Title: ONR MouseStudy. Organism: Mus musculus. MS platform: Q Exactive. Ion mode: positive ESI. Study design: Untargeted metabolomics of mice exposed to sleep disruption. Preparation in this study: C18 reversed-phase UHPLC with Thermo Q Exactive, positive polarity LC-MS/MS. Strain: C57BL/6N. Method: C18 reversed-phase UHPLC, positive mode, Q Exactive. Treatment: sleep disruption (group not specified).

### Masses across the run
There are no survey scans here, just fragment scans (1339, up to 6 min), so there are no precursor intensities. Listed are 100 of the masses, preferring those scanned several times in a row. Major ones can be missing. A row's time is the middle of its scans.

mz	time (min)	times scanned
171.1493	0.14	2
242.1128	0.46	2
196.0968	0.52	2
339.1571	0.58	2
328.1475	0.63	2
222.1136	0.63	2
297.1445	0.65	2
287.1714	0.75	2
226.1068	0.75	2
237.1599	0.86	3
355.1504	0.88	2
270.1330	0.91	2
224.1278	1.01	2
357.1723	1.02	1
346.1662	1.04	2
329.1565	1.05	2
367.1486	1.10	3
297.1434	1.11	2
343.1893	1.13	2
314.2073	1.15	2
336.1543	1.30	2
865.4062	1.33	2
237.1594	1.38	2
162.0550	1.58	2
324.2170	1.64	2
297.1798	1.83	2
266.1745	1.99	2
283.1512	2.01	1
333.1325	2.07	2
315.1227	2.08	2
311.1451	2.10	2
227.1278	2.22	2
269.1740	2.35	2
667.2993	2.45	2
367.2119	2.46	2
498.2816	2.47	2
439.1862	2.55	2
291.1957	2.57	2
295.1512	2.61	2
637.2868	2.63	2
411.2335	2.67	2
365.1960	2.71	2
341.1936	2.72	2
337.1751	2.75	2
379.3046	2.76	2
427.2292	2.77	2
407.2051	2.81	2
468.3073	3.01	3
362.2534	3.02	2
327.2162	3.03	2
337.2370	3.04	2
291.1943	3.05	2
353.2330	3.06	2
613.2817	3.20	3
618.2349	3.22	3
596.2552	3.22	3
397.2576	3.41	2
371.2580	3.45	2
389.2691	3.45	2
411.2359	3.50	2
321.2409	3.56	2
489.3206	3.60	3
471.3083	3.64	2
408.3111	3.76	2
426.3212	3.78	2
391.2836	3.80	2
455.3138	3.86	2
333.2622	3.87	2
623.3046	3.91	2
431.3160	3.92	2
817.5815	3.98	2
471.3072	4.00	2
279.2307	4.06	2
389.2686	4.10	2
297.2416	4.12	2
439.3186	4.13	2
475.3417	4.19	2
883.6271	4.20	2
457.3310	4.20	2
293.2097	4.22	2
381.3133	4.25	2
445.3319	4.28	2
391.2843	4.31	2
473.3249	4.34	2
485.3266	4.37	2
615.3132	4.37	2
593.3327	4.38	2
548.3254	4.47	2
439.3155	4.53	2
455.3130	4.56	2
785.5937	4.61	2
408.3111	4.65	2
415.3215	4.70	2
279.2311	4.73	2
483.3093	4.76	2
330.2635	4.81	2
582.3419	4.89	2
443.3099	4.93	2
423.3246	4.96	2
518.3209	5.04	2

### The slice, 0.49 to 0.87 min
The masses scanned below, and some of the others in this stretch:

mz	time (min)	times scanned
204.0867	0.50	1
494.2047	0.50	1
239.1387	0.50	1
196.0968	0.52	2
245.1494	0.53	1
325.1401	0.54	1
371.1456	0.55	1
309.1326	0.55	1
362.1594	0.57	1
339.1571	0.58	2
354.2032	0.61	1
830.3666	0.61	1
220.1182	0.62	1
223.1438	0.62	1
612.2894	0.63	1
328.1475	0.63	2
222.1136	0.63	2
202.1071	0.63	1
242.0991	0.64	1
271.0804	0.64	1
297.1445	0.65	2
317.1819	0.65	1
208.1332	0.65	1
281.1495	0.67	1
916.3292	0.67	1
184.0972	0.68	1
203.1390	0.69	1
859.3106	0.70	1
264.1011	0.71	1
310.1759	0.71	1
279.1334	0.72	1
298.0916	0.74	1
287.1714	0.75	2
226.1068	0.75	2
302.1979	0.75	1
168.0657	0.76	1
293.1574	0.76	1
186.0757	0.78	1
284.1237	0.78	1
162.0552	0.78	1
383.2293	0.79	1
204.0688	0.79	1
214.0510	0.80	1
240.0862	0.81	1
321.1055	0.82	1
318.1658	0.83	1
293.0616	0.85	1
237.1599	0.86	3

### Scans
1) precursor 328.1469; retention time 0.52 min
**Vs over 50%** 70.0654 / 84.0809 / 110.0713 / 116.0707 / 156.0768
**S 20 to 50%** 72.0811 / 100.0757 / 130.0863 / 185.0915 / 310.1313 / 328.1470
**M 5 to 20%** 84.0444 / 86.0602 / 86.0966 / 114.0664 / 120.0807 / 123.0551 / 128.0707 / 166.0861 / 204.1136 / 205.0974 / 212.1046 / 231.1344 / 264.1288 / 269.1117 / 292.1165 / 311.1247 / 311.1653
Tentative composition C12H23N3NaO6+. This ion alone may not settle the call.

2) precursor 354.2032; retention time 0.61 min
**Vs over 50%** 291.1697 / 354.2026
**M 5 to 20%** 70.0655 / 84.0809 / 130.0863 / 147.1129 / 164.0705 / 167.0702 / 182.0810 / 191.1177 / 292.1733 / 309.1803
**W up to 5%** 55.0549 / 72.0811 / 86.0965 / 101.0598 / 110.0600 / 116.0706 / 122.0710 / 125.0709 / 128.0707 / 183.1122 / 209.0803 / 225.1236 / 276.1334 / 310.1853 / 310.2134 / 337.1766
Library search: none. Candidate ion formulas, none certain: C17H28N3O5+ 0.50. Mass differences fit CH3NO to 309.1803. By mass alone: 116.0706 C5H10NO2+, 84.0809 C5H10N+, 70.0655 C4H8N+.

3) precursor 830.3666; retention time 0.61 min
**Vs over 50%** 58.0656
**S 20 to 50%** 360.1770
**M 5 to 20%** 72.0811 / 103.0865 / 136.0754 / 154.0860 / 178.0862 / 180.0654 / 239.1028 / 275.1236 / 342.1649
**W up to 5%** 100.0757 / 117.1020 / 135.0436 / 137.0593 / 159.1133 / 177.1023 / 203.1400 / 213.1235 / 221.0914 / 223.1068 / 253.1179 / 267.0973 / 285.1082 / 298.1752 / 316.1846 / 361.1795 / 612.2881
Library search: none. No confident formula. By mass alone: 103.0865 C4H11N2O+, 72.0811 C4H10N+, 58.0656 C3H8N+.

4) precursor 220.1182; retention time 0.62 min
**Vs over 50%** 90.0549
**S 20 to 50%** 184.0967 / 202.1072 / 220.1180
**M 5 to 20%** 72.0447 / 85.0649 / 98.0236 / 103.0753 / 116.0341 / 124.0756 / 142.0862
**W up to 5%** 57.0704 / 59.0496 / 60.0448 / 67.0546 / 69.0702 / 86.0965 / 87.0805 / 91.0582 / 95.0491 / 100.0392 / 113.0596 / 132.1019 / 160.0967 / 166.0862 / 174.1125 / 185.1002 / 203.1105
Fragments: 202.1072 C9H16NO4+, 184.0967 C9H14NO3+, 124.0756 C7H10NO+, 116.0341 C4H6NO3+, 98.0236 C4H4NO2+, 90.0549 C3H8NO2+. Putatively pantothenic acid (C9H17NO5, [M+H]+): CC(C)(CO)C(O)C(=O)NCCC(=O)O. Compound class: Organic oxygen compounds / Organooxygen compounds.

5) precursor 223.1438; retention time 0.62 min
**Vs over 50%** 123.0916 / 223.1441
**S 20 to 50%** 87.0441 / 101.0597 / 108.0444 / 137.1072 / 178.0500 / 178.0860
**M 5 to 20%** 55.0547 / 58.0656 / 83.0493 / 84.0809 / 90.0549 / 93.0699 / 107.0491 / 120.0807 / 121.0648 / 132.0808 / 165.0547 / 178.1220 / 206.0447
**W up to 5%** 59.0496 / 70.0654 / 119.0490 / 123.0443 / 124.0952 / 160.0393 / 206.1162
Tentative composition C12H19N2O2+.

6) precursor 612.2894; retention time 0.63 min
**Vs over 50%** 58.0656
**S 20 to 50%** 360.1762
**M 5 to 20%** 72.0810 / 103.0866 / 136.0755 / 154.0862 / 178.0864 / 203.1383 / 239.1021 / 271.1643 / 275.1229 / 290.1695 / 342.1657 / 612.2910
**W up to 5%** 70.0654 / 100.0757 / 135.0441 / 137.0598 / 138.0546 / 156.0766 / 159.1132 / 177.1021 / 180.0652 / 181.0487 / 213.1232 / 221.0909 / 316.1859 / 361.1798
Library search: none. No confident formula. By mass alone: 103.0866 C4H11N2O+, 72.0810 C4H10N+, 58.0656 C3H8N+.

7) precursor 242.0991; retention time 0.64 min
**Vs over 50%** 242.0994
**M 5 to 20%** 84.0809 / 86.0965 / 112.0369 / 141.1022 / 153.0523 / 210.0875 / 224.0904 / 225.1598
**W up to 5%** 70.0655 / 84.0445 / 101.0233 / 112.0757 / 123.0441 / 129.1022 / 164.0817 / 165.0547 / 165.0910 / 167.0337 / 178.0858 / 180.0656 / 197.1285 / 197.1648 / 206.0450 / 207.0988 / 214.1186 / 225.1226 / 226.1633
Appears at about the same time as scan 4, and the two masses fit one molecule, C9H17NO5, as [M+H]+ there and [M+Na]+ here. That would make the ion C9H17NNaO5+.
Candidates for C9H17NO5 [M+Na]+, with the chance of each: pantothenic acid, CC(C)(CO)C(O)C(=O)NCCC(=O)O: 0.27 | other: 0.73

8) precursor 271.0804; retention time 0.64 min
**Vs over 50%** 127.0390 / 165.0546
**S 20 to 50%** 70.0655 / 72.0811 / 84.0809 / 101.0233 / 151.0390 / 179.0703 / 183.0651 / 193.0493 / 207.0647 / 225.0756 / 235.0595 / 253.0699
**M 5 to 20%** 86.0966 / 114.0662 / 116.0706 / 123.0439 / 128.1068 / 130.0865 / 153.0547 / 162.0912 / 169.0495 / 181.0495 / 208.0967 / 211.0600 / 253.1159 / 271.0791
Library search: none. No confident formula. Mass differences fit H2O to 253.0699, 2 H2O to 235.0595, CH2O2 to 225.0756, CH2O2 + H2O to 207.0647. By mass alone: 116.0706 C5H10NO2+, 101.0233 C4H5O3+, 84.0809 C5H10N+, 70.0655 C4H8N+.

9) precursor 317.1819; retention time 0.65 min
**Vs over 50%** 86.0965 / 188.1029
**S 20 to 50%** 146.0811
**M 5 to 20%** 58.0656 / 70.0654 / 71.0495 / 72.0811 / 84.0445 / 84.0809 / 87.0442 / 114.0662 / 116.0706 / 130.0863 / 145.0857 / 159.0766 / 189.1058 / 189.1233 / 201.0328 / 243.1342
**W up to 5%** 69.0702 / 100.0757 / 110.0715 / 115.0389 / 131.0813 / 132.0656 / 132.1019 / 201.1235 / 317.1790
Ion C13H25N4O5+, likely [M+H]+ of C13H24N4O5; structure open. This scan alone may not settle the call.

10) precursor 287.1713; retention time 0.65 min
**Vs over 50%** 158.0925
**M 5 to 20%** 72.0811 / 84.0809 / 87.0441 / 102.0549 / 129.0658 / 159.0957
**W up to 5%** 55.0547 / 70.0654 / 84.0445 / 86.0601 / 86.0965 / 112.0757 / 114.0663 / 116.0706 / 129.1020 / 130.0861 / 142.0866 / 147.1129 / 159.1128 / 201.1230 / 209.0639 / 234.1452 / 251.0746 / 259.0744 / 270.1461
Tentative composition C12H23N4O4+. This ion alone may not settle the call.

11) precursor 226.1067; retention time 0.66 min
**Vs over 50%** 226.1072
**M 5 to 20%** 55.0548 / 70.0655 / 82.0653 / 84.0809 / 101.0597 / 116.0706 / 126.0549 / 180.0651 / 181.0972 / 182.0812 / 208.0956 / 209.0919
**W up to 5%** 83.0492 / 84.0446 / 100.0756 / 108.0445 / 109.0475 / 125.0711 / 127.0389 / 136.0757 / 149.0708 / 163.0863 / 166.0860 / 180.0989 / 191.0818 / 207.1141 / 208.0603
Fragments: 208.0956 C11H14NO3+, 126.0549 C6H8NO2+, 70.0655 C4H8N+. Ion C11H16NO4+, likely [M+H]+ of C11H15NO4; structure open.

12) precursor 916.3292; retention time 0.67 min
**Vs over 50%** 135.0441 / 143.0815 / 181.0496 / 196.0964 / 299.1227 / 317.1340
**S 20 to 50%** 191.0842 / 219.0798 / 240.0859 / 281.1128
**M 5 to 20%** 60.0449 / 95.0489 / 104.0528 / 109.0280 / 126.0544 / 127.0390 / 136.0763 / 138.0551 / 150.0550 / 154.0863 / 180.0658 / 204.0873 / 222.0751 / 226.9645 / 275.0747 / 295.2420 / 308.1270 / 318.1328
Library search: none. No confident formula. By mass alone: 136.0763 C8H10NO+, 60.0449 C2H6NO+.

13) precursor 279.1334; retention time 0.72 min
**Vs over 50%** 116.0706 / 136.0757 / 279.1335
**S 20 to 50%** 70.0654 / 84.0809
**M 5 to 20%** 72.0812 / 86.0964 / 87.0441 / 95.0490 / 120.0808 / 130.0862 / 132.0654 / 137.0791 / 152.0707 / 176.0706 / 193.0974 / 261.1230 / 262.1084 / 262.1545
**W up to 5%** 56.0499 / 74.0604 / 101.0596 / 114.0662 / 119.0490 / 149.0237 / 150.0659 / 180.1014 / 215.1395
[M+H]+ of C14H18N2O4. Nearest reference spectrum tyrosyl-proline, NC(Cc1ccc(O)cc1)C(=O)N1CCCC1C(=O)O; the fit is partial, so an isomer is as likely. Compound class: Carboxylic acids and derivatives.

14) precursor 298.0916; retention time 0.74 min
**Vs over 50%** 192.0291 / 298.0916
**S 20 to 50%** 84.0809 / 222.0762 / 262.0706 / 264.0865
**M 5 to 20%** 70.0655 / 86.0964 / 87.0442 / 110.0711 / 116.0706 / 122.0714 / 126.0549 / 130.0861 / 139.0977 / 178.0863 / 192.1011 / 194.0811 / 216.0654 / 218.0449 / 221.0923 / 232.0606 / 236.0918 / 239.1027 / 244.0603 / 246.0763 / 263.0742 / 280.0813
Peaks explained: 262.0706 C13H12NO5+, 222.0762 C11H12NO4+, 192.0291 C9H6NO4+. Tentative composition C13H16NO7+.

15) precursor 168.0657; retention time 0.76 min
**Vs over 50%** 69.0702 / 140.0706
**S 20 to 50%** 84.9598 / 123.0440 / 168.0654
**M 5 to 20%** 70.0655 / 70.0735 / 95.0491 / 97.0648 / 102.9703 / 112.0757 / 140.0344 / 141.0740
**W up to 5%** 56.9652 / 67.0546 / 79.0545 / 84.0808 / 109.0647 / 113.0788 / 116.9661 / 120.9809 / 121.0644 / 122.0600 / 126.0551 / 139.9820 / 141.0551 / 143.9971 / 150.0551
Composition C8H10NO3+; not identified further.

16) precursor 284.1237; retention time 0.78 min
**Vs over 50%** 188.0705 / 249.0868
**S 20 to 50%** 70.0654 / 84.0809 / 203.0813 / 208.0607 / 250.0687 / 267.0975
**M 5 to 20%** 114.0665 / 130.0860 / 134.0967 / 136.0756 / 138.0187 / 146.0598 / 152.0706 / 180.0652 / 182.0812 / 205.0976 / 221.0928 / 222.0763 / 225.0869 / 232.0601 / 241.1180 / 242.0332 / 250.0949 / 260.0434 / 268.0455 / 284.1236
Composition C12H18N3O5+; not identified further.

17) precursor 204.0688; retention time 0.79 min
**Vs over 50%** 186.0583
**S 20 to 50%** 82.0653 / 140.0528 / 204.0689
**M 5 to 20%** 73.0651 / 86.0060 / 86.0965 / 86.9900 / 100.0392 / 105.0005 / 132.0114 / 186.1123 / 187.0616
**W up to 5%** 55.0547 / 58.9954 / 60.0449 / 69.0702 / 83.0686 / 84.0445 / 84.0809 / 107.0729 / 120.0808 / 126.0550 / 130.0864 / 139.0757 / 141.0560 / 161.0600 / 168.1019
Composition C8H14NO3S+; not identified further. Class: Carboxylic acids and derivatives.

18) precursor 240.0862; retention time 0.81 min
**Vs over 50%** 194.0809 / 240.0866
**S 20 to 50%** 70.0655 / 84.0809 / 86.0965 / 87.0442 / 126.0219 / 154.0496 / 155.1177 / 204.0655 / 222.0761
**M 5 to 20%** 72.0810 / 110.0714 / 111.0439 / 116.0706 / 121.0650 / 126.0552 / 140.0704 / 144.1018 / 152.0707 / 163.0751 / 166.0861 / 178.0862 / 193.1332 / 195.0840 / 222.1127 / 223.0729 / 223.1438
Fragments: 222.0761 C11H12NO4+, 204.0655 C11H10NO3+, 194.0809 C10H12NO3+, 87.0442 C4H7O2+. Composition C11H14NO5+; not identified further.

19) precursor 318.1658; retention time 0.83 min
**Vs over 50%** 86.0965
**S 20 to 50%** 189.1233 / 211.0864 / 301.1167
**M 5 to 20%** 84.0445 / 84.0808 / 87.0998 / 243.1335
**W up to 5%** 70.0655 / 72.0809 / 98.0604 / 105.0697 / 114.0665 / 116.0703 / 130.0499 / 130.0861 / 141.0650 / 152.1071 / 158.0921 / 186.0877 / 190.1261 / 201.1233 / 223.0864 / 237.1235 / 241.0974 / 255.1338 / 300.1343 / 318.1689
Peaks explained: 189.1233 C8H17N2O3+, 86.0965 C5H12N+, 84.0808 C5H10N+. Ion C13H24N3O6+, likely [M+H]+ of C13H23N3O6; structure open.
Candidates for C13H23N3O6 [M+H]+, with the chance of each: gamma-Glu-Leu-Gly, CC(C)CC(NC(=O)CCC(N)C(=O)O)C(=O)NCC(=O)O: 0.16 | other: 0.84

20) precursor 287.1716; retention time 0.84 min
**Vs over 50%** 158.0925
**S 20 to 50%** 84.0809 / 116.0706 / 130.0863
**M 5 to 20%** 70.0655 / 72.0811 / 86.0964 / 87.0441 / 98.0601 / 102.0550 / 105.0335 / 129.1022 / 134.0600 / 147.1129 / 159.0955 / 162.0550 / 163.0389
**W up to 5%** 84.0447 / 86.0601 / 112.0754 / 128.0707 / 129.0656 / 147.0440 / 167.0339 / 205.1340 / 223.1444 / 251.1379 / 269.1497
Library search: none. Candidate ion formulas, none certain: C12H23N4O4+ 0.19. By mass alone: 116.0706 C5H10NO2+, 102.0550 C4H8NO2+, 87.0441 C4H7O2+, 84.0809 C5H10N+, 70.0655 C4H8N+.

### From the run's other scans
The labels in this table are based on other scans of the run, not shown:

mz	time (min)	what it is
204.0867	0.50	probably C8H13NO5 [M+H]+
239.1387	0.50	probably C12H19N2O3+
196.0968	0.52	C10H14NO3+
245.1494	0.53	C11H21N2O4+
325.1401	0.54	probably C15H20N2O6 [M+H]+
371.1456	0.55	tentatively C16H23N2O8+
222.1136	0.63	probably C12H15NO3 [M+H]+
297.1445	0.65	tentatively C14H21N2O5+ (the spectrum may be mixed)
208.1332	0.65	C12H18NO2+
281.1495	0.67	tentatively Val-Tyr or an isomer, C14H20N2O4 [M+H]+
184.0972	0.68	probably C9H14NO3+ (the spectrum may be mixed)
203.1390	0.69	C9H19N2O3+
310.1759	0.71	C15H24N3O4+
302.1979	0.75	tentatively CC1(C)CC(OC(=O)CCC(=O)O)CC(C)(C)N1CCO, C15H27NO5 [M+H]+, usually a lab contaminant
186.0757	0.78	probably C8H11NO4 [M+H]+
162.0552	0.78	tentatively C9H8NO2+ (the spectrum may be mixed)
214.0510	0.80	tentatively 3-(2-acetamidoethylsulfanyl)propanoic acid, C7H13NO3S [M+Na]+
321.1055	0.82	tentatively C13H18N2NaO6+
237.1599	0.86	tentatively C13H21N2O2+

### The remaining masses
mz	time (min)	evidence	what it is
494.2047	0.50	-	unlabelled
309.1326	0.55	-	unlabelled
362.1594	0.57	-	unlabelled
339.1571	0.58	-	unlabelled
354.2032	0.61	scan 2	unlabelled
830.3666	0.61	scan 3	unlabelled
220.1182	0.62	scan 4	putatively pantothenic acid, C9H17NO5 [M+H]+
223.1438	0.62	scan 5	tentatively C12H19N2O2+
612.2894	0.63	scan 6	unlabelled
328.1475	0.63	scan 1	tentatively C12H23N3NaO6+
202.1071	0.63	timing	probably [M+H-H2O]+ of the molecule that gives 220.1182 (putatively pantothenic acid)
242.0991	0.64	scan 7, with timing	probably [M+Na]+ of the molecule that gives 220.1182 (putatively pantothenic acid)
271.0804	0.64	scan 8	unlabelled
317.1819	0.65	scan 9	probably C13H24N4O5 [M+H]+
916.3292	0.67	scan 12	unlabelled
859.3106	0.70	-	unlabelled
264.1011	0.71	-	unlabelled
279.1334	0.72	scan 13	tentatively tyrosyl-proline or an isomer, C14H18N2O4 [M+H]+
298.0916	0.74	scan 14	tentatively C13H16NO7+
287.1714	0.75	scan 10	tentatively C12H23N4O4+
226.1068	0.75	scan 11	probably C11H15NO4 [M+H]+
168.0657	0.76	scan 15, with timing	probably [M+H-H2O]+ of the molecule that gives 186.0757 (C8H11NO4)
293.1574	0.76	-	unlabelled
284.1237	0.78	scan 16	C12H18N3O5+
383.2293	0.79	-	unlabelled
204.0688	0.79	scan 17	C8H14NO3S+
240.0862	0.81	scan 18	C11H14NO5+
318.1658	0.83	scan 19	probably C13H23N3O6 [M+H]+
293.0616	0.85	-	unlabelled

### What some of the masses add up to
- At 0.62 min, 3 masses probably come from one molecule, putatively pantothenic acid (C9H17NO5): 220.1182 [M+H]+, 242.0991 [M+Na]+ and 202.1071 [M+H-H2O]+.
- At 0.78 min, 2 masses probably come from one molecule, C8H11NO4: 186.0757 [M+H]+ and 168.0657 [M+H-H2O]+.